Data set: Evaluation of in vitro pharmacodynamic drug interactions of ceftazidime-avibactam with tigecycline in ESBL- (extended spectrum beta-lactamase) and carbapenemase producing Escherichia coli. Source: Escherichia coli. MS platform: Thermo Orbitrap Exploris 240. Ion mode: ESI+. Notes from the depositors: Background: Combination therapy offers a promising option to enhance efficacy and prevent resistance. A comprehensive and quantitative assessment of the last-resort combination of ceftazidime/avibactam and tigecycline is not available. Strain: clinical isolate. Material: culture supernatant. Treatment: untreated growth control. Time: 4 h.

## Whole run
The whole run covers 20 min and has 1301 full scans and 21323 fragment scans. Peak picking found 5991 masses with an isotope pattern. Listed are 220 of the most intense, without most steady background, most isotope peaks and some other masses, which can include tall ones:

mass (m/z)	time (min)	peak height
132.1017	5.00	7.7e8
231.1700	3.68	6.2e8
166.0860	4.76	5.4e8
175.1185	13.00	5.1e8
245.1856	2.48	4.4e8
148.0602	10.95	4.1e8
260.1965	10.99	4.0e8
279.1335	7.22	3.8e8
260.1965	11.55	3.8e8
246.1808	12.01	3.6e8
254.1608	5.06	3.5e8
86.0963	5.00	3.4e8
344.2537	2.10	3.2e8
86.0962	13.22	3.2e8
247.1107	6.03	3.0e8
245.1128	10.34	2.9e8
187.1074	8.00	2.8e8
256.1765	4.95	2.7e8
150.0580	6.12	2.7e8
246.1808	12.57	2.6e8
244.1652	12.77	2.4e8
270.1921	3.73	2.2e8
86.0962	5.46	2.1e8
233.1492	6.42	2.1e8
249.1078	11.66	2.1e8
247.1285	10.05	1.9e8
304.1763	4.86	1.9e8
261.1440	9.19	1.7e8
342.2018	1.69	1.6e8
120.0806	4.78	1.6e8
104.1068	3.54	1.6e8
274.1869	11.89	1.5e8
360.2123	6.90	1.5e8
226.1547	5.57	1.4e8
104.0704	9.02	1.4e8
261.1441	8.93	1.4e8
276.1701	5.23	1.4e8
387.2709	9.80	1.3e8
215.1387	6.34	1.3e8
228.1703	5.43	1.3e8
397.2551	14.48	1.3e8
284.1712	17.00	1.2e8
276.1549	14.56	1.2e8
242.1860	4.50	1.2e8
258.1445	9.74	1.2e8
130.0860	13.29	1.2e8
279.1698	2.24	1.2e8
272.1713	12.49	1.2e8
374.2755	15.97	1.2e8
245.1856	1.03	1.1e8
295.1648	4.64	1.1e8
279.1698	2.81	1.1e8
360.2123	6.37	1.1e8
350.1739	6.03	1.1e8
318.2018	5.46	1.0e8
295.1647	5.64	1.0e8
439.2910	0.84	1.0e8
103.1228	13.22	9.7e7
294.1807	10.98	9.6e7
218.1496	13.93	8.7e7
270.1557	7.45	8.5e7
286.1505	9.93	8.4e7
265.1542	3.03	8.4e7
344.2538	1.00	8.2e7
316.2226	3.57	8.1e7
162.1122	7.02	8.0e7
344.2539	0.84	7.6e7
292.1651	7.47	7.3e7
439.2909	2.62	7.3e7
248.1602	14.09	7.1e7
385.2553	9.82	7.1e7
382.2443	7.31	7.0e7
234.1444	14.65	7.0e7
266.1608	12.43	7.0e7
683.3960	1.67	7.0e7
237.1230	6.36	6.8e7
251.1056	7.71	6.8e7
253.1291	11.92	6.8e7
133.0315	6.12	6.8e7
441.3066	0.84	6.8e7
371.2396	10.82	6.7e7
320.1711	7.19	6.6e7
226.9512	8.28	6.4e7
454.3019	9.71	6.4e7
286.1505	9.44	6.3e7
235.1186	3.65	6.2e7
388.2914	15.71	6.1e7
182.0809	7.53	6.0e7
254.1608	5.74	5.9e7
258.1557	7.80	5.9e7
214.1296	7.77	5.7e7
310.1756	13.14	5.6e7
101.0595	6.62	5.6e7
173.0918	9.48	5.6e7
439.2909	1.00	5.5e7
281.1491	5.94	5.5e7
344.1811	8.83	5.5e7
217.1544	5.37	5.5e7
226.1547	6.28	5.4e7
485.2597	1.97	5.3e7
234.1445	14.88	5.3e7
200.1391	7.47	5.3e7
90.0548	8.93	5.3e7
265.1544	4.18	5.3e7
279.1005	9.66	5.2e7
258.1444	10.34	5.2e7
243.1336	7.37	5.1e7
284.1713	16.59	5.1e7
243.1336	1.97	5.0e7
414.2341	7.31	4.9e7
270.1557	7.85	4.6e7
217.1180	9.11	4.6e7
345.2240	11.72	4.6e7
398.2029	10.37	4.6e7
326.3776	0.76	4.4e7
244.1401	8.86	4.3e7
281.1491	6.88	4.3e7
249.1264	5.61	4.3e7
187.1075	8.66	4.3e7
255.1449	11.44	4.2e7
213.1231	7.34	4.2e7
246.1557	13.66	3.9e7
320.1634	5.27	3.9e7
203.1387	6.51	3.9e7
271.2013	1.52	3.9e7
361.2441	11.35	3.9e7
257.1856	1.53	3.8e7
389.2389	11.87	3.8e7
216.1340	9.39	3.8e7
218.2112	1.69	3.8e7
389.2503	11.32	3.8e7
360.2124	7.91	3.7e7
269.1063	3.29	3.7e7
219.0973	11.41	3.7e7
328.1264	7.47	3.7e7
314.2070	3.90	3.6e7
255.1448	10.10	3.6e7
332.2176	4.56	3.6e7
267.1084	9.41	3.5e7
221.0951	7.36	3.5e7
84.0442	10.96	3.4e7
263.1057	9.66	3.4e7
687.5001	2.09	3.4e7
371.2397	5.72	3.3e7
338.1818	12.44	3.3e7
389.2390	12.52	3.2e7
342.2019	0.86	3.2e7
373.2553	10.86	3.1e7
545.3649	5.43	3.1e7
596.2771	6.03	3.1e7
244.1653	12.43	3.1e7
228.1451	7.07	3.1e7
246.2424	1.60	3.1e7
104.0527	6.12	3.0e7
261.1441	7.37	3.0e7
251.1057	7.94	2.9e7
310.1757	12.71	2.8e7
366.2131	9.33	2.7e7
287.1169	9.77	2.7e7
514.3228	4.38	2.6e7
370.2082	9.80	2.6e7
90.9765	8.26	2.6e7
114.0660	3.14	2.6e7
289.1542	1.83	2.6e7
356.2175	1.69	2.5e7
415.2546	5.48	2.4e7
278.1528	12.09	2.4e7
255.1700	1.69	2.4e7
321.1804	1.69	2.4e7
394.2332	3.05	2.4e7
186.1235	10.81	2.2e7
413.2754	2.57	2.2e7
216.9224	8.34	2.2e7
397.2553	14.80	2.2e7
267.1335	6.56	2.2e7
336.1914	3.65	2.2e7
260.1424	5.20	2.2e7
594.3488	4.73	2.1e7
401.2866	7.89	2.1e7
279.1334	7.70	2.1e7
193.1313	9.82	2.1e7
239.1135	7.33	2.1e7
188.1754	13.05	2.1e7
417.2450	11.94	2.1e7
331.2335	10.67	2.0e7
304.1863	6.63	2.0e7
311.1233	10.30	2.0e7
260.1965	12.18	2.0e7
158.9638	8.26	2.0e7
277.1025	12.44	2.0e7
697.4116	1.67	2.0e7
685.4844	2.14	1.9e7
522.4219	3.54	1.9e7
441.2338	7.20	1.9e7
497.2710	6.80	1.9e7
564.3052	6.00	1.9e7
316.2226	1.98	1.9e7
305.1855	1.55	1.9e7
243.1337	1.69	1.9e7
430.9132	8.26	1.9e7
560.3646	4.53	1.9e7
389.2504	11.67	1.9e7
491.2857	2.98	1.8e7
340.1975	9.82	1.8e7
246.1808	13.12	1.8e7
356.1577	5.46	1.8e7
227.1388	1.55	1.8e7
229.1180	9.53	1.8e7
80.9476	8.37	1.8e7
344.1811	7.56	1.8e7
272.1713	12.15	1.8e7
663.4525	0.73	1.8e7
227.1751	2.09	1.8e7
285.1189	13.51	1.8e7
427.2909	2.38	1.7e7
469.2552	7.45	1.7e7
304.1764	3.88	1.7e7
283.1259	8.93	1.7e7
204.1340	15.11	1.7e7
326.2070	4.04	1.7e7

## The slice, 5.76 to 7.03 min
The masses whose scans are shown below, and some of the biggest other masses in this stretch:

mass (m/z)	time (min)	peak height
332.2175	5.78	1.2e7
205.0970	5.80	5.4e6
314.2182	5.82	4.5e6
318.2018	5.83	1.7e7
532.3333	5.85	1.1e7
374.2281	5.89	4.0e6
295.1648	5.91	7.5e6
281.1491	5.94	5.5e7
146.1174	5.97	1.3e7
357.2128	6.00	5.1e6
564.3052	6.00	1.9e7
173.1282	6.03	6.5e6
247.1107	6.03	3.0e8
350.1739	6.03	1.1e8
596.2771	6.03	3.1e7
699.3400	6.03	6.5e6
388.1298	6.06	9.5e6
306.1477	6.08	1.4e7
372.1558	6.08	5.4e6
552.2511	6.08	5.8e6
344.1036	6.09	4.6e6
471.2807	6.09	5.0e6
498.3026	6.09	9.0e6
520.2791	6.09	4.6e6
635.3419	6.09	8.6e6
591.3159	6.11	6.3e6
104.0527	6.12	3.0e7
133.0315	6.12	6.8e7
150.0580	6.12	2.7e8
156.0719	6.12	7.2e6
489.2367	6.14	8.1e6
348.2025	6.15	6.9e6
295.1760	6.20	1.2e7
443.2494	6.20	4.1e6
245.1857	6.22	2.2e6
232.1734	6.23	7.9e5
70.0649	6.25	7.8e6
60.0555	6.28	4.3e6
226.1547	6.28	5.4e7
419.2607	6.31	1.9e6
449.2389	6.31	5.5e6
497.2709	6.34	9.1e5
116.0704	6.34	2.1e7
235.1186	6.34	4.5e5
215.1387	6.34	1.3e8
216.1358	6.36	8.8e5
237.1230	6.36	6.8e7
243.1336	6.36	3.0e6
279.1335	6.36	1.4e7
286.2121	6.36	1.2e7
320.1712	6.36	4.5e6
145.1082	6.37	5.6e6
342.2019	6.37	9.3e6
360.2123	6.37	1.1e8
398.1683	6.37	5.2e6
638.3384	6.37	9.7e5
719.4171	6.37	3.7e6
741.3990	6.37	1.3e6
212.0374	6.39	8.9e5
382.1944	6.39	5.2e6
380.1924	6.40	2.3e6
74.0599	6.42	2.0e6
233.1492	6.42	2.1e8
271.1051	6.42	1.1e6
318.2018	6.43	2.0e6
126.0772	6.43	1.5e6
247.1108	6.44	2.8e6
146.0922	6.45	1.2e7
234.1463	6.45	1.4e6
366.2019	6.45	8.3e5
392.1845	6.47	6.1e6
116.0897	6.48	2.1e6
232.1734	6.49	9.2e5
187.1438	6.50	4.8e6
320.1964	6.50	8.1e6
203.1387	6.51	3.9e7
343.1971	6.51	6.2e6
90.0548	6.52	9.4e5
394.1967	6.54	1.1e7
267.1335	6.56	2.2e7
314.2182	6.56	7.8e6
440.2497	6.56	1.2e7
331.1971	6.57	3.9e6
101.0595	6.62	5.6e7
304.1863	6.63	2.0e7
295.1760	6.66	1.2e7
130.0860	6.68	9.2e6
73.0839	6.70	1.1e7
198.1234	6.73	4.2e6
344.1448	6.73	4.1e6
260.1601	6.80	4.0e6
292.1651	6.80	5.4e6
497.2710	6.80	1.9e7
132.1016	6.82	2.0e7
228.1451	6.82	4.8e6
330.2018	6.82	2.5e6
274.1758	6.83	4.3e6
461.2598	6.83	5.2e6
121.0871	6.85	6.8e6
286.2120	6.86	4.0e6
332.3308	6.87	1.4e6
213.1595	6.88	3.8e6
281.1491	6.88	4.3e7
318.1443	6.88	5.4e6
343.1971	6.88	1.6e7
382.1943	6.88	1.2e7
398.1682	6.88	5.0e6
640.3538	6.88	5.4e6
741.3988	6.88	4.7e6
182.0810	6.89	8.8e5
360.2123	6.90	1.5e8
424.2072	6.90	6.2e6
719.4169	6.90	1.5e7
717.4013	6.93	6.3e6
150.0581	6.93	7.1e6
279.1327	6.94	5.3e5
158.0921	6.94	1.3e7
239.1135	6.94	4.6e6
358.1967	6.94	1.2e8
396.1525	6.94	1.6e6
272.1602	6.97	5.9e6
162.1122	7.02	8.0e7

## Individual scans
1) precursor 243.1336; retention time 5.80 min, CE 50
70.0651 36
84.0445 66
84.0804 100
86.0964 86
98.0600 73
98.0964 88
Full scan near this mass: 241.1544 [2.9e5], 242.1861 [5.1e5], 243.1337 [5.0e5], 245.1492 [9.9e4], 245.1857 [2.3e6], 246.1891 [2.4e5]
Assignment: Composition C11H19N2O4+; not identified further. Confidence 0.99.
Assigned peaks: 70.0651 = C4H8N+; 84.0445 = C4H6NO+; 84.0804 = C5H10N+; 86.0964 = C5H12N+; 98.0600 = C5H8NO+; 98.0964 = C6H12N+

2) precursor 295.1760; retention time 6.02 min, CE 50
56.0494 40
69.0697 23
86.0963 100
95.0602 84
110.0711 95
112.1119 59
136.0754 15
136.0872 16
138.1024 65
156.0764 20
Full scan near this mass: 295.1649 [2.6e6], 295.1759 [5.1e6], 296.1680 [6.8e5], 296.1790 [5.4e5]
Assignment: C14H23N4O3+; most likely C14H22N4O3 as [M+H]+. No structure assigned. Confidence 0.79. Class: Carboxylic acids and derivatives.
Assigned peaks: 56.0494 = C3H6N+; 69.0697 = C5H9+; 86.0963 = C5H12N+; 95.0602 = C5H7N2+; 110.0711 = C5H8N3+; 112.1119 = C7H14N+; 136.0754 = C8H10NO+; 136.0872 = C7H10N3+; 138.1024 = C7H12N3+; 156.0764 = C6H10N3O2+

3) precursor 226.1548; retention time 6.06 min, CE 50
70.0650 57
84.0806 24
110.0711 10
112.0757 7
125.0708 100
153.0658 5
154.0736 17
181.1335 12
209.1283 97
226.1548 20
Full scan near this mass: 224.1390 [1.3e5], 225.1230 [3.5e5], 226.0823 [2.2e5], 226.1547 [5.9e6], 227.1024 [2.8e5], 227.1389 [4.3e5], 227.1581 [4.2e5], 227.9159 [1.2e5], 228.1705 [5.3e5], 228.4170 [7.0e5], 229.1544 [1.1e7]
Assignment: Composition C11H20N3O2+; not identified further. Confidence 0.99. Class: Carboxylic acids and derivatives.
Assigned peaks: 70.0650 = C4H8N+; 84.0806 = C5H10N+; 110.0711 = C5H8N3+; 112.0757 = C6H10NO+; 125.0708 = C6H9N2O+; 153.0658 = C7H9N2O2+ (loss of C4H11N); 154.0736 = C7H10N2O2+•; 181.1335 = C10H17N2O+ (loss of CH3NO); 209.1283 = C11H17N2O2+ (loss of NH3); 226.1548 = precursor

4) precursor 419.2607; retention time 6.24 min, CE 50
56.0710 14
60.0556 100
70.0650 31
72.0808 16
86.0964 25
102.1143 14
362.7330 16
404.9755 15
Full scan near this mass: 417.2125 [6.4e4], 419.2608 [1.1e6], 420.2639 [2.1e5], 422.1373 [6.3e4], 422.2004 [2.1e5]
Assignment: By mass alone: 86.0964 C5H12N+, 72.0808 C4H10N+, 70.0650 C4H8N+. No formula scored well. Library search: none.

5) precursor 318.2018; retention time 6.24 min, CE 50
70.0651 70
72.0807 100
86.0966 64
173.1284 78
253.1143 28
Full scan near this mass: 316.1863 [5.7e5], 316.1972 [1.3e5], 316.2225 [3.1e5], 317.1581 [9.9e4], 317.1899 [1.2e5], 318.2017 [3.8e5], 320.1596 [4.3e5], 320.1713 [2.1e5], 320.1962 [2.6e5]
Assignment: [M+H]+ of C14H27N3O5; a weak lead is Val-Val-Thr, CC(C)C(N)C(=O)NC(C(=O)NC(C(=O)O)C(C)O)C(C)C or something close to it. A better scan would help confirm this. Confidence 0.50.
Ranked candidates for C14H27N3O5 [M+H]+: Val-Val-Thr, CC(C)C(N)C(=O)NC(C(=O)NC(C(=O)O)C(C)O)C(C)C: 0.06; Thr-Val-Val, CC(C)C(NC(=O)C(NC(=O)C(N)C(C)O)C(C)C)C(=O)O: 0.06; CC(C)C(N)C(=O)NC(CCO)C(=O)NC(C(=O)O)C(C)C (in silico): 0.03; none of these: 0.85
Assigned peaks: 70.0651 = C4H8N+; 72.0807 = C4H10N+; 86.0966 = C5H12N+; 173.1284 = C8H17N2O2+

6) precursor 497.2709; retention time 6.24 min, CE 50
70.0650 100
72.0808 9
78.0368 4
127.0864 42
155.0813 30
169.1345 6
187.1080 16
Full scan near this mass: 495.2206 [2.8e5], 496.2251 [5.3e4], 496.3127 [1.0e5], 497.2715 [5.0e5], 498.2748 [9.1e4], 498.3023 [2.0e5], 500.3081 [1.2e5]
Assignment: [M+H]+ of C22H36N6O7; a weak lead is CC(NC(=O)C1CCCN1C(=O)CNC(=O)C(NC(=O)C1CCCN1C(=O)CN)C(C)C)C(=O)O or something close to it. Confidence 0.55. Class: Polypeptides.
Assigned peaks: 70.0650 = C4H8N+; 72.0808 = C4H10N+; 127.0864 = C6H11N2O+; 155.0813 = C7H11N2O2+; 187.1080 = C8H15N2O3+

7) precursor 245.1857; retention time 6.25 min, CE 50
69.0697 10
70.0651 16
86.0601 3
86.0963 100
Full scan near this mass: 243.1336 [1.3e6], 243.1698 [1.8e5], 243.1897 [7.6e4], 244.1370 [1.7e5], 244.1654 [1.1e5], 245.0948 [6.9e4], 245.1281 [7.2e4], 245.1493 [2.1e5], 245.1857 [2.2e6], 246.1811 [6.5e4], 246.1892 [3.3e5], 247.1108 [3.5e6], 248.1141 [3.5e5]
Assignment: [M+H]+ of C12H24N2O3; a weak lead is H-Leu-Ile-OH, CCC(C)C(NC(=O)C(N)CC(C)C)C(=O)O or something close to it. Confidence 0.58. Class: Carboxylic acids and derivatives.
Assigned peaks: 69.0697 = C5H9+; 70.0651 = C4H8N+; 86.0963 = C5H12N+

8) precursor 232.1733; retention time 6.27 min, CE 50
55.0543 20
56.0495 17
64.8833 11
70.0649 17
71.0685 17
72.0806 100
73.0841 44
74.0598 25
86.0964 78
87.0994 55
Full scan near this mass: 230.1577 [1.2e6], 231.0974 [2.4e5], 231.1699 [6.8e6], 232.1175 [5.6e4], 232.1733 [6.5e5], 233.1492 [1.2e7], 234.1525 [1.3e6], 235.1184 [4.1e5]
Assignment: [M+H]+ of C11H22N2O3; a weak lead is ValylIsoleucine, CCC(C)C(NC(=O)C(N)C(C)C)C(=O)O or something close to it. Confidence 0.51. Class: Carboxylic acids and derivatives. The selected precursor is its M+1 isotope peak.

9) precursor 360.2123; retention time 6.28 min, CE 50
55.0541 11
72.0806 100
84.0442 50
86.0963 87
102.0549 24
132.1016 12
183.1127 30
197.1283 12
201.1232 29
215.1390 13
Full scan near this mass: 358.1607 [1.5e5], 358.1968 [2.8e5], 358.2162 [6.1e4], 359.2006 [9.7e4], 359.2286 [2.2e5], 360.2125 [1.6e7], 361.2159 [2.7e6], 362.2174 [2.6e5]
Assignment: [M+H]+ of C16H29N3O6; a weak lead is Glu-Val-Leu, CC(C)CC(NC(=O)C(NC(=O)C(N)CCC(=O)O)C(C)C)C(=O)O or something close to it. Confidence 0.52. Class: Polypeptides.
Assigned peaks: 55.0541 = C4H7+; 72.0806 = C4H10N+; 84.0442 = C4H6NO+; 86.0963 = C5H12N+; 102.0549 = C4H8NO2+; 132.1016 = C6H14NO2+; 183.1127 = C9H15N2O2+; 197.1283 = C10H17N2O2+; 201.1232 = C9H17N2O3+; 215.1390 = C10H19N2O3+

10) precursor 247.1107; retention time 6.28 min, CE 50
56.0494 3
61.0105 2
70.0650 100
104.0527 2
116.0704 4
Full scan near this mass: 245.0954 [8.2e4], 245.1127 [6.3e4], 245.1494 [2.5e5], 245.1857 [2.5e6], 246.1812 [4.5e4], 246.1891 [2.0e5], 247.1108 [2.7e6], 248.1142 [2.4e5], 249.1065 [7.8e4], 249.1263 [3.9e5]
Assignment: [M+H]+ of C10H18N2O3S; probably Methionylproline, CSCCC(N)C(=O)N1CCCC1C(=O)O or a near isomer. Confidence 0.73. Class: Carboxylic acids and derivatives.
Assigned peaks: 70.0650 = C4H8N+

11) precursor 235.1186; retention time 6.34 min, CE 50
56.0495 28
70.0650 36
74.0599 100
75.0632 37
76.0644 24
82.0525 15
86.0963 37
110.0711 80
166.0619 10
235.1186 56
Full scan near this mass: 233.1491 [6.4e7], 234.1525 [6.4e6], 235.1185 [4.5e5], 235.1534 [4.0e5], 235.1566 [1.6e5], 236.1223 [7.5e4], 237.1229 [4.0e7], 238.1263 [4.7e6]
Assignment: [M+H]+ of C11H14N4O2; best candidate, uncertain: Cyclo(his-pro), O=C1C(Cc2cnc[nH]2)N=C(O)C2CCCN12. Confidence 0.63. Class: Carboxylic acids and derivatives. The spectrum may be mixed.
Ranked candidates for C11H14N4O2 [M+H]+: Cyclo(his-pro), O=C1C(Cc2cnc[nH]2)N=C(O)C2CCCN12: 0.63; none of these: 0.37
Assigned peaks: 56.0495 = C3H6N+; 70.0650 = C4H8N+; 74.0599 = C3H8NO+; 86.0963 = C5H12N+; 110.0711 = C5H8N3+; 166.0619 = C7H8N3O2+ (loss of C4H7N); 235.1186 = precursor

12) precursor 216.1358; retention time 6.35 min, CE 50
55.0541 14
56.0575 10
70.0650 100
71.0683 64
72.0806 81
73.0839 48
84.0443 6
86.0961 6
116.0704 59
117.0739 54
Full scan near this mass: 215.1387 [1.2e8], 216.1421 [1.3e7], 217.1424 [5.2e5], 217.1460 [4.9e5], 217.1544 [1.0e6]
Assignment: By mass alone: 116.0704 C5H10NO2+, 86.0961 C5H12N+, 84.0443 C4H6NO+, 72.0806 C4H10N+, 70.0650 C4H8N+, 55.0541 C4H7+. No formula scored well. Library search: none. The spectrum may be mixed.

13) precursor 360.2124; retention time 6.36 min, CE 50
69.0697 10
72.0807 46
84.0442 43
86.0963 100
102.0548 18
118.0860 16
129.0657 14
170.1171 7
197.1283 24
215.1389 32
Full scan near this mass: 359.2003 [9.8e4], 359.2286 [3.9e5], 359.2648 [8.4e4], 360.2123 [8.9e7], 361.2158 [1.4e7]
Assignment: [M+H]+ of C16H29N3O6; a weak lead is Glu-Ile-Val, CCC(C)C(NC(=O)C(N)CCC(=O)O)C(=O)NC(C(=O)O)C(C)C or something close to it. Confidence 0.51. Class: Polypeptides.
Ranked candidates for C16H29N3O6 [M+H]+: Glu-Ile-Val, CCC(C)C(NC(=O)C(N)CCC(=O)O)C(=O)NC(C(=O)O)C(C)C: 0.34; Glu-Leu-Val, CC(C)CC(NC(=O)C(N)CCC(=O)O)C(=O)NC(C(=O)O)C(C)C: 0.09; none of these: 0.57
Assigned peaks: 69.0697 = C5H9+; 72.0807 = C4H10N+; 84.0442 = C4H6NO+; 86.0963 = C5H12N+; 102.0548 = C4H8NO2+; 118.0860 = C5H12NO2+; 129.0657 = C5H9N2O2+; 170.1171 = C9H16NO2+; 197.1283 = C10H17N2O2+; 215.1389 = C10H19N2O3+

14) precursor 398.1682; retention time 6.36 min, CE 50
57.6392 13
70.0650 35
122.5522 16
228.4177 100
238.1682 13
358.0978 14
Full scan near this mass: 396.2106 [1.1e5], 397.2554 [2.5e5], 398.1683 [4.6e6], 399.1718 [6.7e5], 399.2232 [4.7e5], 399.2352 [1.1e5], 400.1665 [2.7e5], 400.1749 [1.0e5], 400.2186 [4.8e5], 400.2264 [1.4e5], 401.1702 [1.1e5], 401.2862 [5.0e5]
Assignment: Appears at about the same time as scan 9, and together they fit one molecule, C16H29N3O6, as [M+H]+ there and [M+K]+ here. That would make the ion C16H29KN3O6+.

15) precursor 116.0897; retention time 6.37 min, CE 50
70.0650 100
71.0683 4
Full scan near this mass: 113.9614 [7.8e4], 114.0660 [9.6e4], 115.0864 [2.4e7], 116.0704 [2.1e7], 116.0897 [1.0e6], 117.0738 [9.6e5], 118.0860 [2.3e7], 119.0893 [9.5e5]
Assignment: Composition C5H11N2O+; not identified further. Confidence 0.98. Class: Carboxylic acids and derivatives. The selected precursor is its M+1 isotope peak. The spectrum may be mixed.

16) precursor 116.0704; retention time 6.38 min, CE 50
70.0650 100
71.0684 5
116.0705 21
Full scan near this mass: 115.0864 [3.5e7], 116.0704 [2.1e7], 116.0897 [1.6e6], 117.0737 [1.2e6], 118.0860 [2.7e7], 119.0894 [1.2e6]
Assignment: Composition C5H10NO2+; not identified further. Confidence 1.00. Class: Carboxylic acids and derivatives. May be an in-source fragment.
Assigned peaks: 70.0650 = C4H8N+ (loss of CH2O2); 116.0705 = precursor

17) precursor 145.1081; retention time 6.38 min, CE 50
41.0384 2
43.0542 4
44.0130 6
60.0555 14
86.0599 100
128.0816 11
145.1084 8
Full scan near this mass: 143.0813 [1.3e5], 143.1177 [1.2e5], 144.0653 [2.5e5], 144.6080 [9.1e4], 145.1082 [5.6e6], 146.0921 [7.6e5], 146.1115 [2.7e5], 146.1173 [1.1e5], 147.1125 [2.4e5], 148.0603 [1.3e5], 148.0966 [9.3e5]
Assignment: Likely 4-guanidinobutanamide, NC(=O)CCCN=C(N)N (C5H12N4O, [M+H]+). Confidence 0.82.
Ranked candidates for C5H12N4O [M+H]+: 4-guanidinobutanamide, NC(=O)CCCN=C(N)N: 0.82; none of these: 0.18
Assigned peaks: 44.0130 = CH2NO+; 86.0599 = C4H8NO+ (loss of CH5N3); 128.0816 = C5H10N3O+ (loss of NH3); 145.1084 = precursor

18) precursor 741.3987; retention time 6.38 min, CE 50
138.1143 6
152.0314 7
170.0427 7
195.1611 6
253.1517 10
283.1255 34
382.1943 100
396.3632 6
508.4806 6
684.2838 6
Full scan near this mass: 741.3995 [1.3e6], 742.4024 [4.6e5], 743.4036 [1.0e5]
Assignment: Appears at about the same time as scan 9, and together they fit one molecule, C16H29N3O6, as [M+H]+ there and [2M+Na]+ here. The ion is then C32H58N6NaO12+.
Assigned peaks: 152.0314 = C5H7NNaO3+; 253.1517 = C11H22N2NaO3+; 283.1255 = C11H20N2NaO5+; 382.1943 = C16H29N3NaO6+; 396.3632 = C28H46N+

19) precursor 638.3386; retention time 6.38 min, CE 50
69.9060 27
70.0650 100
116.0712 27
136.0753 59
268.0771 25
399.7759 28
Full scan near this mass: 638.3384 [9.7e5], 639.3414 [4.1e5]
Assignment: By mass alone: 136.0753 C8H10NO+, 70.0650 C4H8N+. No formula scored well. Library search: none.

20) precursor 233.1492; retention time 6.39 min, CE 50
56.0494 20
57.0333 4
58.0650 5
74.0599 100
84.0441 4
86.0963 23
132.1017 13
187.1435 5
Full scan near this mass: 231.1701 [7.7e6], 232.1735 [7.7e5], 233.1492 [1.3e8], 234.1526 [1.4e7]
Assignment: C10H21N2O4+; most likely C10H20N2O4 as [M+H]+. No structure assigned. Confidence 0.99. Class: Carboxylic acids and derivatives.
Assigned peaks: 56.0494 = C3H6N+; 57.0333 = C3H5O+; 58.0650 = C3H8N+; 74.0599 = C3H8NO+; 86.0963 = C5H12N+; 132.1017 = C6H14NO2+; 187.1435 = C9H19N2O2+ (loss of CH2O2)

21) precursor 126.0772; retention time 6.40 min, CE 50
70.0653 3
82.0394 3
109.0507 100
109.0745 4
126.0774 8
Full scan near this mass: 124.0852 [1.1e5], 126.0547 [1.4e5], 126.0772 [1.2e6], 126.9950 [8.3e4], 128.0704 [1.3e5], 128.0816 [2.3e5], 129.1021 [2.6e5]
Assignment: C4H8N5+; most likely C4H7N5 as [M+H]+. No structure assigned. Confidence 0.86. Class: Azoles.
Ranked candidates for C4H7N5 [M+H]+: 4-amino-1H-imidazole-5-carboximidamide, N=C(N)c1[nH]cnc1N: 0.45; none of these: 0.55
Assigned peaks: 109.0507 = C4H5N4+ (loss of NH3); 126.0774 = precursor

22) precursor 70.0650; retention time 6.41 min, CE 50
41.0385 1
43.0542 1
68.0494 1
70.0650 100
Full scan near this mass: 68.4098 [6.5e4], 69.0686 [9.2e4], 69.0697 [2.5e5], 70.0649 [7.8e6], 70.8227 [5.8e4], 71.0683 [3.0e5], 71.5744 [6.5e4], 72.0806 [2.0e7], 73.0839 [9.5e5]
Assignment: Composition C4H8N+; not identified further. Confidence 0.99.
Assigned peaks: 41.0385 = C3H5+ (loss of CH3N); 43.0542 = C3H7+ (loss of HCN); 70.0650 = precursor

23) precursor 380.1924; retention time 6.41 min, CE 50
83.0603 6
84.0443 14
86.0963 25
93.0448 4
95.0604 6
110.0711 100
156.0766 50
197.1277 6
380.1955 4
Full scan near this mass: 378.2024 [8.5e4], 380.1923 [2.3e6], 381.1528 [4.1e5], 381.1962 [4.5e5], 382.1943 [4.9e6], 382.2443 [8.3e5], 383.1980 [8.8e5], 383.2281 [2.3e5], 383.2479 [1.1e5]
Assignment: Best ion formula, uncertain: C17H26N5O5+. Confidence 0.84.
Assigned peaks: 83.0603 = C4H7N2+; 84.0443 = C4H6NO+; 86.0963 = C5H12N+; 93.0448 = C5H5N2+; 95.0604 = C5H7N2+; 110.0711 = C5H8N3+; 156.0766 = C6H10N3O2+; 197.1277 = C10H17N2O2+; 380.1955 = precursor

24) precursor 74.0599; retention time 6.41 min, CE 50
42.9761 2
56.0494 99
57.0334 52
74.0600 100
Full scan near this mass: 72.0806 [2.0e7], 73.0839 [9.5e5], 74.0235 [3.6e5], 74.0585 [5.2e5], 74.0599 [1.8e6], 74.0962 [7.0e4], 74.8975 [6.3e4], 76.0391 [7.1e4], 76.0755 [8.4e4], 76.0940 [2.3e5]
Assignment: Composition C3H8NO+; not identified further. May be an in-source fragment. Confidence 1.00.
Assigned peaks: 56.0494 = C3H6N+ (loss of H2O); 57.0334 = C3H5O+ (loss of NH3); 74.0600 = precursor

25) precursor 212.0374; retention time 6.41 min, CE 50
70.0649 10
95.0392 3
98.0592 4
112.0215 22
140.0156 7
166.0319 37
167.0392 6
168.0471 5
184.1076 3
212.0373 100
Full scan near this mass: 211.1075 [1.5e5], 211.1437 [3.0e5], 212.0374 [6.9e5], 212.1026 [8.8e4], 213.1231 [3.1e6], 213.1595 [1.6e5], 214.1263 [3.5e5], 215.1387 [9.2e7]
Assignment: C9H10NO3S+; most likely C9H9NO3S as [M+H]+. No structure assigned. Confidence 0.80.
Assigned peaks: 98.0592 = C5H8NO+; 112.0215 = C5H6NS+; 140.0156 = C6H6NOS+ (loss of C3H4O2); 166.0319 = C8H8NOS+ (loss of CH2O2); 167.0392 = C8H9NOS+•; 168.0471 = C8H10NOS+ (loss of CO2); 212.0373 = precursor

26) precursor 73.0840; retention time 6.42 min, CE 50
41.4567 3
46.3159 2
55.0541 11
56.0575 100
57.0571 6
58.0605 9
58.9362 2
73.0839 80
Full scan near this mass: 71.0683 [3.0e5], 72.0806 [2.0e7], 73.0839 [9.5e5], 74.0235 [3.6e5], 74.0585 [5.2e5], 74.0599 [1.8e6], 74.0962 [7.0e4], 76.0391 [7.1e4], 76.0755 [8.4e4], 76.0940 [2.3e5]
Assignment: Composition C4H10N+; not identified further. The selected precursor is its M+1 isotope peak.

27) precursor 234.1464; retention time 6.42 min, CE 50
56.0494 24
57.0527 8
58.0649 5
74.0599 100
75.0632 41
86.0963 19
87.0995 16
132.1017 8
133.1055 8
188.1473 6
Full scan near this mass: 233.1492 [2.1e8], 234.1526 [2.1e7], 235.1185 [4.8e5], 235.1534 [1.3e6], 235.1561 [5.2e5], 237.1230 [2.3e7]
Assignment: By mass alone: 132.1017 C6H14NO2+, 86.0963 C5H12N+, 74.0599 C3H8NO+, 58.0649 C3H8N+, 56.0494 C3H6N+. No formula scored well. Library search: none. The spectrum may be mixed.

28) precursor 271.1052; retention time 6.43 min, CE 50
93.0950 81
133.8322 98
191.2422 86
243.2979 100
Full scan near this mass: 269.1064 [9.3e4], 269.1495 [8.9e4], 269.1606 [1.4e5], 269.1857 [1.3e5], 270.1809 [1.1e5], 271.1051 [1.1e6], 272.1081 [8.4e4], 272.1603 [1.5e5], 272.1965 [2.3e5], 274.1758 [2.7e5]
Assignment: Appears at about the same time as scan 20, and together they fit one molecule, C10H20N2O4, as [M+H]+ there and [M+K]+ here. So this ion is probably C10H20KN2O4+.

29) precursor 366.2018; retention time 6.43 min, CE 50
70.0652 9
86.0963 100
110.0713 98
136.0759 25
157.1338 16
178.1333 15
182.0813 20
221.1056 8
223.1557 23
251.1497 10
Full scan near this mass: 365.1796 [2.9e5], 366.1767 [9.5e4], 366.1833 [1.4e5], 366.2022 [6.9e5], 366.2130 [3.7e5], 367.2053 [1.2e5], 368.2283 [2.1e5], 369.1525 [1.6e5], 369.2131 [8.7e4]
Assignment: C18H28N3O5+; most likely C18H27N3O5 as [M+H]+. No structure assigned. Confidence 1.00. Class: Polypeptides.
Ranked candidates for C18H27N3O5 [M+H]+: Leu-Ala-Tyr, CC(C)CC(N)C(=O)NC(C)C(=O)NC(Cc1ccc(O)cc1)C(=O)O: 0.16; Ile-Ala-Tyr, CCC(C)C(N)C(=O)NC(C)C(=O)NC(Cc1ccc(O)cc1)C(=O)O: 0.10; none of these: 0.74
Assigned peaks: 70.0652 = C4H8N+; 86.0963 = C5H12N+; 110.0713 = C5H8N3+; 136.0759 = C8H10NO+; 157.1338 = C8H17N2O+; 178.1333 = C10H16N3+; 182.0813 = C9H12NO3+; 223.1557 = C13H21NO2+•

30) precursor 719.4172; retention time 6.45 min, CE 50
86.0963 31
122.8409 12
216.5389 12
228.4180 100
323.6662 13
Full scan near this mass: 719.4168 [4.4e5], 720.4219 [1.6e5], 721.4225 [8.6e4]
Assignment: Best ion formula, uncertain: C32H59N6O12+. Another ion of the same compound would help confirm this. Some main peaks are unassigned, so the spectrum may be mixed.

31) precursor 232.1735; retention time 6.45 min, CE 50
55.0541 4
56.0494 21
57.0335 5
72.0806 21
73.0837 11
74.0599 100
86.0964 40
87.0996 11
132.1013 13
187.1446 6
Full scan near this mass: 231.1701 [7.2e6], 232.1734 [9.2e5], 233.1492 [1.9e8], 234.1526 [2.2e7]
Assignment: [M+H]+ of C11H22N2O3; a weak lead is H-Ile-Val-OH, CCC(C)C(N)C(=O)NC(C(=O)O)C(C)C or something close to it. Confidence 0.62. Class: Carboxylic acids and derivatives. The selected precursor is its M+1 isotope peak.

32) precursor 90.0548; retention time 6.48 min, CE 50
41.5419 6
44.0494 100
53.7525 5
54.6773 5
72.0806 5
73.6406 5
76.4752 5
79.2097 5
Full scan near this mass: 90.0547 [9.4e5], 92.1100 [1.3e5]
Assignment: [M+H]+ of C3H7NO2; best candidate, uncertain: Alanine, CC(N)C(=O)O. Confidence 0.51. Class: Carboxylic acids and derivatives.
Ranked candidates for C3H7NO2 [M+H]+: Alanine, CC(N)C(=O)O: 0.51; Sarcosine, CNCC(=O)O: 0.13; none of these: 0.36
Assigned peaks: 44.0494 = C2H6N+ (loss of CH2O2)

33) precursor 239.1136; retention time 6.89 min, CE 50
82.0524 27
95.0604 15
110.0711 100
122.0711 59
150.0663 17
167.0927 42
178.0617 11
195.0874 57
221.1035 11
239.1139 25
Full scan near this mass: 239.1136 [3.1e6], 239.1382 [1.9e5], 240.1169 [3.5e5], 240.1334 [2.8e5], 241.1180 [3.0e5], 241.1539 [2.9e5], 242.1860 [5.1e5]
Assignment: C10H15N4O3+; most likely C10H14N4O3 as [M+H]+. No structure assigned. Confidence 0.86. Class: Carboxylic acids and derivatives.
Ranked candidates: CC(O)C1NC(=O)C(Cc2cnc[nH]2)NC1=O as [M+H]+ (in silico): 0.13; Thr-His, CC(O)C(N)C(=O)NC(Cc1cnc[nH]1)C(=O)O as [M+H-H2O]+: 0.10; none of these: 0.77
Assigned peaks: 95.0604 = C5H7N2+; 110.0711 = C5H8N3+; 122.0711 = C6H8N3+; 150.0663 = C7H8N3O+ (loss of C3H7NO2); 167.0927 = C7H11N4O+ (loss of C3H4O2); 178.0617 = C8H8N3O2+ (loss of C2H7NO); 195.0874 = C8H11N4O2+ (loss of C2H4O); 221.1035 = C10H13N4O2+ (loss of H2O); 239.1139 = precursor

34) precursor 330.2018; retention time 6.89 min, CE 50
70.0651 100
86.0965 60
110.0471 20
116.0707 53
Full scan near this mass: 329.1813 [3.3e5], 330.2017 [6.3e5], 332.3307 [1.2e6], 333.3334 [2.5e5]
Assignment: Composition C15H28N3O5+; not identified further. Confidence 0.95. Class: Carboxylic acids and derivatives.
Ranked candidates for C15H27N3O5 [M+H]+: Ile-Thr-Pro, CCC(C)C(N)C(=O)NC(C(=O)N1CCCC1C(=O)O)C(C)O: 0.08; Thr-Ile-Pro, CCC(C)C(NC(=O)C(N)C(C)O)C(=O)N1CCCC1C(=O)O: 0.06; Thr-Leu-Pro, CC(C)CC(NC(=O)C(N)C(C)O)C(=O)N1CCCC1C(=O)O: 0.03; none of these: 0.83
Assigned peaks: 70.0651 = C4H8N+; 86.0965 = C5H12N+; 110.0471 = C5H6N2O+•; 116.0707 = C5H10NO2+

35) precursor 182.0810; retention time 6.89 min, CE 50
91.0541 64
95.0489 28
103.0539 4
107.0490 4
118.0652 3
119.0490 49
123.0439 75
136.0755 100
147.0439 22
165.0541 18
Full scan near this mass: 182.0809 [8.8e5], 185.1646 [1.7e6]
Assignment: [M+H]+ of Tyrosine (C9H11NO3); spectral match. O=C(O)C(N)Cc1ccc(O)cc1. (Carboxylic acids and derivatives).
Assigned peaks: 91.0541 = C7H7+ (loss of C2H5NO3); 95.0489 = C6H7O+ (loss of C3H5NO2); 103.0539 = C8H7+ (loss of CH5NO3); 107.0490 = C7H7O+ (loss of C2H5NO2); 118.0652 = C8H8N+ (loss of CH2O2 + H2O); 119.0490 = C8H7O+ (loss of CH5NO2); 123.0439 = C7H7O2+ (loss of C2H5NO); 136.0755 = C8H10NO+ (loss of CH2O2); 147.0439 = C9H7O2+ (loss of H2O + NH3); 165.0541 = C9H9O3+ (loss of NH3)

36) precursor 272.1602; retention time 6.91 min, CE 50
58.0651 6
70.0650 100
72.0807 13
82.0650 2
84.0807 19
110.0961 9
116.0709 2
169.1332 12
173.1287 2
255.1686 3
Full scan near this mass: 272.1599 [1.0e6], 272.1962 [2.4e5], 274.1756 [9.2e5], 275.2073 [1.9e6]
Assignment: C12H22N3O4+; most likely C12H21N3O4 as [M+H]+. No structure assigned. Confidence 0.99. Class: Carboxylic acids and derivatives.
Assigned peaks: 58.0651 = C3H8N+; 70.0650 = C4H8N+; 72.0807 = C4H10N+; 84.0807 = C5H10N+; 110.0961 = C7H12N+; 169.1332 = C9H17N2O+

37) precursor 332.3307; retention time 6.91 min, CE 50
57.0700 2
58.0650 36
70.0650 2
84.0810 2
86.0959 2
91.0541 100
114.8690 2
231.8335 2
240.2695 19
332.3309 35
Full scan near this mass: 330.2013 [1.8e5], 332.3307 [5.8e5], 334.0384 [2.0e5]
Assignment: Composition C23H42N+; not identified further. Confidence 1.00. Class: Benzene and substituted derivatives.
Assigned peaks: 58.0650 = C3H8N+; 91.0541 = C7H7+; 332.3309 = precursor

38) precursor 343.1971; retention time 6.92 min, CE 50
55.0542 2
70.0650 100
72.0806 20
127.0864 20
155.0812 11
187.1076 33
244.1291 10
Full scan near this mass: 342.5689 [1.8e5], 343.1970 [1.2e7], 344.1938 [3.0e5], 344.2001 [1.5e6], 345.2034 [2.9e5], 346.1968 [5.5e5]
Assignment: C15H27N4O5+; most likely C15H26N4O5 as [M+H]+. No structure assigned. Confidence 1.00. Class: Polypeptides.
Ranked candidates for C15H26N4O5 [M+H]+: CC(NC(=O)C1CCCN1C(=O)CNC(=O)C(N)C(C)C)C(=O)O (in silico): 0.23; none of these: 0.77
Assigned peaks: 70.0650 = C4H8N+; 72.0806 = C4H10N+; 127.0864 = C6H11N2O+; 155.0812 = C7H11N2O2+; 187.1076 = C8H15N2O3+; 244.1291 = C10H18N3O4+ (loss of C5H9NO)

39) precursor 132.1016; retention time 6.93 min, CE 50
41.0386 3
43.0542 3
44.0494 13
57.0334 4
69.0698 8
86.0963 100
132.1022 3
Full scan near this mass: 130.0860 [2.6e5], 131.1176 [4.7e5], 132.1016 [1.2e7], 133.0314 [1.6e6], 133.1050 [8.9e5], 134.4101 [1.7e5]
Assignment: Formula C6H13NO2, ion [M+H]+. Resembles Leucine (CC(C)CC(N)C(=O)O) but not peak for peak; possibly an isomer. The isomer Norleucine (CCCCC(N)C(=O)O) fits about as well. Belongs to Carboxylic acids and derivatives.
Assigned peaks: 41.0386 = C3H5+ (loss of C3H9NO2); 43.0542 = C3H7+ (loss of C3H7NO2); 44.0494 = C2H6N+ (loss of C4H8O2); 69.0698 = C5H9+ (loss of CH5NO2); 86.0963 = C5H12N+ (loss of CH2O2); 132.1022 = precursor

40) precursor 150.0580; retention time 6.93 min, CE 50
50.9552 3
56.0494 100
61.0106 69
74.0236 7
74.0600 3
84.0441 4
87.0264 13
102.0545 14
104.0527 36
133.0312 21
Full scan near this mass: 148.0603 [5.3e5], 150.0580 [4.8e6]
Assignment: Methionine, C5H11NO2S, [M+H]+, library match (level 2). SMILES CSCCC(N)C(=O)O. Class: Organic acids and derivatives > Carboxylic acids and derivatives.
Assigned peaks: 56.0494 = C3H6N+ (loss of C2H6O2S); 61.0106 = C2H5S+ (loss of C3H7NO2); 74.0236 = C2H4NO2+ (loss of C3H8S); 74.0600 = C3H8NO+ (loss of C2H4OS); 84.0441 = C4H6NO+; 87.0264 = C4H7S+ (loss of CH5NO2); 102.0545 = C4H8NO2+ (loss of CH4S); 104.0527 = C4H10NS+ (loss of CH2O2); 133.0312 = C5H9O2S+ (loss of NH3)

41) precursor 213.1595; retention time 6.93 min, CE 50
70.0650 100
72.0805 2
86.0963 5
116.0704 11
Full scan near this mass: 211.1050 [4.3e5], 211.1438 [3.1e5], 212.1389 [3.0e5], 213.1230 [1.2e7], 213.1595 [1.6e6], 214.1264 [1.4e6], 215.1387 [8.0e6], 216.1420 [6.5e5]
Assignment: Composition C11H21N2O2+; not identified further. Confidence 0.99.
Assigned peaks: 70.0650 = C4H8N+; 86.0963 = C5H12N+; 116.0704 = C5H10NO2+ (loss of C6H11N)

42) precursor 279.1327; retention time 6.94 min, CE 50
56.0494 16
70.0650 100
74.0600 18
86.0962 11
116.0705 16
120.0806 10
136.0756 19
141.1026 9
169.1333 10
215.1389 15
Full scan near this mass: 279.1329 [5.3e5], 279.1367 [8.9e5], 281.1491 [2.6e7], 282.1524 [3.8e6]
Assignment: C14H19N2O4+; most likely C14H18N2O4 as [M+H]+. No structure assigned. Confidence 0.96. Class: Carboxylic acids and derivatives.
Assigned peaks: 56.0494 = C3H6N+; 70.0650 = C4H8N+; 74.0600 = C3H8NO+; 86.0962 = C5H12N+; 116.0705 = C5H10NO2+; 120.0806 = C8H10N+; 136.0756 = C8H10NO+; 141.1026 = C7H13N2O+

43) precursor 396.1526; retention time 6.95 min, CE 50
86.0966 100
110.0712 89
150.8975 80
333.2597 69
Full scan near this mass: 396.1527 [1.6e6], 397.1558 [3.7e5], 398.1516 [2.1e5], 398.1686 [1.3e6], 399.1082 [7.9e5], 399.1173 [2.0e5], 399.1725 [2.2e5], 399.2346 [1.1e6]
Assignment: C16H27KN3O6+; most likely C16H27N3O6 as [M+K]+. No structure assigned. Another ion of the same compound would help confirm this. Confidence 0.93.
Assigned peaks: 86.0966 = C5H12N+; 110.0712 = C5H8N3+

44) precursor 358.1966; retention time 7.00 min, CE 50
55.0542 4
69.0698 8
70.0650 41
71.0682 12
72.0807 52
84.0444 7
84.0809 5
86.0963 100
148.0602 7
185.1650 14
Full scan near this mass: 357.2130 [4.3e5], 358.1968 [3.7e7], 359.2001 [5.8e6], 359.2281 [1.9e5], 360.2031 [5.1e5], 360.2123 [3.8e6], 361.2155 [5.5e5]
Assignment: Comes out with scan 43, and together they fit one molecule, C16H27N3O6, as [M+K]+ there and [M+H]+ here. [M+H]+ of C16H27N3O6; a weak lead is Pro-Glu-Ile, CCC(C)C(NC(=O)C(CCC(=O)O)NC(=O)C1CCCN1)C(=O)O or something close to it. Confidence 0.51.
Assigned peaks: 55.0542 = C4H7+; 69.0698 = C5H9+; 70.0650 = C4H8N+; 72.0807 = C4H10N+; 84.0444 = C4H6NO+; 84.0809 = C5H10N+; 86.0963 = C5H12N+; 148.0602 = C5H10NO4+; 185.1650 = C10H21N2O+

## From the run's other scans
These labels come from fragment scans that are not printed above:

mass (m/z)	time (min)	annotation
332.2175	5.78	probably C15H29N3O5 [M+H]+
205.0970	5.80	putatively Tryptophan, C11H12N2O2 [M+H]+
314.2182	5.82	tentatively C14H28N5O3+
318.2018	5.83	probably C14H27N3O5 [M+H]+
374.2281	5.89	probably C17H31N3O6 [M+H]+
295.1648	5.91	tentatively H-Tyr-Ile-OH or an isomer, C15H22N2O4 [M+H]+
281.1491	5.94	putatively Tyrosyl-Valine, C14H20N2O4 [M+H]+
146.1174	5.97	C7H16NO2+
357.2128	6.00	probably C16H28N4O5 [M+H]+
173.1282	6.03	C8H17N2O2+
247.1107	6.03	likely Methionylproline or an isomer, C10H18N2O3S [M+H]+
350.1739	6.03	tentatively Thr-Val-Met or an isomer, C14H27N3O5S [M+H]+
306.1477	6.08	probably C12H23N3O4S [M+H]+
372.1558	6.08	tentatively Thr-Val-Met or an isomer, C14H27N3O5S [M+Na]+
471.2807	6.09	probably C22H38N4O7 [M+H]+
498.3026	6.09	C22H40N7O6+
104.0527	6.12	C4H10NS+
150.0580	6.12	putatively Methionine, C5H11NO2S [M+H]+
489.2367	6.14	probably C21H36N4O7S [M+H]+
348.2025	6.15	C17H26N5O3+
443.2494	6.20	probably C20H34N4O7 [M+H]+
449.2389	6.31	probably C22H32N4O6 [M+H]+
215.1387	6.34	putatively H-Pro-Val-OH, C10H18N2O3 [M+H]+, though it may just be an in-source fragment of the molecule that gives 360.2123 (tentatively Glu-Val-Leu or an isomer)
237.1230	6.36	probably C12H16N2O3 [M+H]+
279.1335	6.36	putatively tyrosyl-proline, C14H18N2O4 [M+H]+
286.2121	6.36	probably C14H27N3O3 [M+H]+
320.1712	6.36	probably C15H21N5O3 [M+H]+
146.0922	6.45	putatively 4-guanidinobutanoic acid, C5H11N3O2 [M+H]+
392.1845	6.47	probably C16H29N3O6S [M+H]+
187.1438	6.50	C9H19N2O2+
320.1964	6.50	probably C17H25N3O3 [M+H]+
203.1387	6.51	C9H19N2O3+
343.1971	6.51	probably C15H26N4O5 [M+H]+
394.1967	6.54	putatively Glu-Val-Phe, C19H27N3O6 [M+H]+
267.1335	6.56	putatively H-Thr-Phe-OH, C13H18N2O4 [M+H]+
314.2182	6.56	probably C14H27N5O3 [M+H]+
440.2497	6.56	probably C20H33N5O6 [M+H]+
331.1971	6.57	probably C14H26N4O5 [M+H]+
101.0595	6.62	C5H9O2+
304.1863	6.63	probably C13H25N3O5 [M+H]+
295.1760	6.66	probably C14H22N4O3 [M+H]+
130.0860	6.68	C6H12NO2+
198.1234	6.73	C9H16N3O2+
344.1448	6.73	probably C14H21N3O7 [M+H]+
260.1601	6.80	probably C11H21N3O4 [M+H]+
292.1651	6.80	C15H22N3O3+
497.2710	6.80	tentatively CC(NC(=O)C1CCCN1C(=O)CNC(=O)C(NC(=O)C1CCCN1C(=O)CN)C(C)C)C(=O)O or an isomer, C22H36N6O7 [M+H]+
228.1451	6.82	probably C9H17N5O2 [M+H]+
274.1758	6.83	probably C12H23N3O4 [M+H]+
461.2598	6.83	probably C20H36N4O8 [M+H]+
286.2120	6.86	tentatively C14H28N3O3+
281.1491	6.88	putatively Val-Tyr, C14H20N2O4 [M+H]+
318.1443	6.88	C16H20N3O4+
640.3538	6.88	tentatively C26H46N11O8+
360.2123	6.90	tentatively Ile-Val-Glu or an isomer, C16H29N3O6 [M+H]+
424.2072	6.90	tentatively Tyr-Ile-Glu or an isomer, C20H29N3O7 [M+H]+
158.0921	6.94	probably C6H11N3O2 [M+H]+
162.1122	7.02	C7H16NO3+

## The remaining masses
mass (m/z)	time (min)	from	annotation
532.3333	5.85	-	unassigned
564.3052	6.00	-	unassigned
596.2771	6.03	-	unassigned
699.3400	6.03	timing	probably [2M+H]+ of the molecule that gives 350.1739 (tentatively Thr-Val-Met or an isomer)
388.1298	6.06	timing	probably [M+K]+ of the molecule that gives 350.1739 (tentatively Thr-Val-Met or an isomer)
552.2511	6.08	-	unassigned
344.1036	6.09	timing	probably [M+K]+ of the molecule that gives 306.1477 (C12H23N3O4S)
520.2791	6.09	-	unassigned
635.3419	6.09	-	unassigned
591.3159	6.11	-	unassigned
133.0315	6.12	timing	probably [M+H-NH3]+ of the molecule that gives 150.0580 (putatively Methionine)
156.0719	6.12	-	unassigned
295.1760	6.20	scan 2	probably C14H22N4O3 [M+H]+
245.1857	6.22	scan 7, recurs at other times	tentatively H-Leu-Ile-OH or an isomer, C12H24N2O3 [M+H]+ (perhaps background, or a peak's tail)
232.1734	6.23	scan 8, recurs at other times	perhaps an isotope peak of C11H23N2O3+ (perhaps background, or a peak's tail)
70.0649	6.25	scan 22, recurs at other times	C4H8N+ (perhaps background, or a peak's tail)
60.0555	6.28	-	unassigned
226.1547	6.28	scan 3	C11H20N3O2+
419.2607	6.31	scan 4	unassigned
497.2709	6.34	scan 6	tentatively CC(NC(=O)C1CCCN1C(=O)CNC(=O)C(NC(=O)C1CCCN1C(=O)CN)C(C)C)C(=O)O or an isomer, C22H36N6O7 [M+H]+
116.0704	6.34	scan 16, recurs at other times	C5H10NO2+ (perhaps background, or a peak's tail)
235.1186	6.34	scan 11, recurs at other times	tentatively Cyclo(his-pro), C11H14N4O2 [M+H]+ (the spectrum may be mixed) (perhaps background, or a peak's tail)
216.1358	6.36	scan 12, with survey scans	probably an isotope peak of 215.1387
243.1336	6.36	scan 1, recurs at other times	C11H19N2O4+ (perhaps background, or a peak's tail)
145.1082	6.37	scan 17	likely 4-guanidinobutanamide, C5H12N4O [M+H]+
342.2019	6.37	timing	probably [M+H-H2O]+ of the molecule that gives 360.2123 (tentatively Glu-Val-Leu or an isomer)
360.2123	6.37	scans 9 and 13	tentatively Glu-Val-Leu or an isomer, C16H29N3O6 [M+H]+
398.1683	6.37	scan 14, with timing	probably [M+K]+ of the molecule that gives 360.2123 (tentatively Glu-Val-Leu or an isomer)
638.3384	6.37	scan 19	unassigned
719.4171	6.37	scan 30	tentatively C32H59N6O12+ (the spectrum may be mixed)
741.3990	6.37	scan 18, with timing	probably [2M+Na]+ of the molecule that gives 360.2123 (tentatively Glu-Val-Leu or an isomer)
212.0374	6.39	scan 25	probably C9H9NO3S [M+H]+
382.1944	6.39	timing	probably [M+Na]+ of the molecule that gives 360.2123 (tentatively Glu-Val-Leu or an isomer)
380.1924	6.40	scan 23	tentatively C17H26N5O5+
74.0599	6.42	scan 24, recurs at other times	C3H8NO+ (perhaps background, or a peak's tail)
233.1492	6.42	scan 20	probably C10H20N2O4 [M+H]+
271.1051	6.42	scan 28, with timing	probably [M+K]+ of the molecule that gives 233.1492 (C10H20N2O4)
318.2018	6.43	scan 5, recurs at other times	tentatively Val-Val-Thr or an isomer, C14H27N3O5 [M+H]+ (perhaps background, or a peak's tail)
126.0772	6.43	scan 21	probably C4H7N5 [M+H]+
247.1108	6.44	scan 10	likely Methionylproline or an isomer, C10H18N2O3S [M+H]+
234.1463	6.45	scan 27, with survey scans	probably an isotope peak of 233.1492
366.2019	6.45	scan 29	probably C18H27N3O5 [M+H]+
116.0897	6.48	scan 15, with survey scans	probably an isotope peak of 115.0864
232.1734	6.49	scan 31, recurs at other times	perhaps an isotope peak of C11H23N2O3+ (perhaps background, or a peak's tail)
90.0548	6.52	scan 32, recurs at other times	tentatively Alanine, C3H7NO2 [M+H]+ (perhaps background, or a peak's tail)
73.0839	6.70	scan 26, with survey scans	probably an isotope peak of 72.0806
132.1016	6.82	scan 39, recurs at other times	tentatively Leucine or an isomer, C6H13NO2 [M+H]+ (perhaps background, or a peak's tail)
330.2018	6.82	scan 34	C15H28N3O5+
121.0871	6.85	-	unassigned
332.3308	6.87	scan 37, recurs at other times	C23H42N+ (perhaps background, or a peak's tail)
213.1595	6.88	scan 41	C11H21N2O2+
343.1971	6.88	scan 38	probably C15H26N4O5 [M+H]+
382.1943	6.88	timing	probably [M+Na]+ of the molecule that gives 360.2123 (tentatively Ile-Val-Glu or an isomer)
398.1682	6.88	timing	probably [M+K]+ of the molecule that gives 360.2123 (tentatively Ile-Val-Glu or an isomer)
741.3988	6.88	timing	probably [2M+Na]+ of the molecule that gives 360.2123 (tentatively Ile-Val-Glu or an isomer)
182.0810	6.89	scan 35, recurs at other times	putatively Tyrosine, C9H11NO3 [M+H]+ (perhaps background, or a peak's tail)
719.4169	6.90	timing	probably [2M+H]+ of the molecule that gives 360.2123 (tentatively Ile-Val-Glu or an isomer)
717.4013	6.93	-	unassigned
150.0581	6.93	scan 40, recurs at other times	putatively Methionine, C5H11NO2S [M+H]+ (perhaps background, or a peak's tail)
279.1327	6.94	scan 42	probably C14H18N2O4 [M+H]+
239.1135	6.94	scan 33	probably C10H14N4O3 [M+H]+
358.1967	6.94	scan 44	tentatively Pro-Glu-Ile or an isomer, C16H27N3O6 [M+H]+
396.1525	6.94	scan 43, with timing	probably [M+K]+ of the molecule that gives 358.1967 (tentatively Pro-Glu-Ile or an isomer)
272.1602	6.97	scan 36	probably C12H21N3O4 [M+H]+

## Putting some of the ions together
- At 6.03 min, 3 masses probably come from one molecule, tentatively Thr-Val-Met or an isomer (C14H27N3O5S): 350.1739 [M+H]+, 388.1298 [M+K]+ and 699.3400 [2M+H]+.
- At 6.08 min, 2 masses probably come from one molecule, C12H23N3O4S: 306.1477 [M+H]+ and 344.1036 [M+K]+.
- At 6.12 min, 2 masses probably come from one molecule, putatively Methionine (C5H11NO2S): 150.0580 [M+H]+ and 133.0315 [M+H-NH3]+.
- At 6.37 min, 5 masses probably come from one molecule, tentatively Glu-Val-Leu or an isomer (C16H29N3O6): 360.2123 [M+H]+, 382.1944 [M+Na]+, 398.1683 [M+K]+, 342.2019 [M+H-H2O]+ and 741.3990 [2M+Na]+.
- At 6.42 min, 2 masses probably come from one molecule, C10H20N2O4: 233.1492 [M+H]+ and 271.1051 [M+K]+.
- At 6.90 min, 5 masses probably come from one molecule, tentatively Ile-Val-Glu or an isomer (C16H29N3O6): 360.2123 [M+H]+, 382.1943 [M+Na]+, 398.1682 [M+K]+, 719.4169 [2M+H]+ and 741.3988 [2M+Na]+.
- At 6.94 min, 2 masses probably come from one molecule, tentatively Pro-Glu-Ile or an isomer (C16H27N3O6): 358.1967 [M+H]+ and 396.1525 [M+K]+.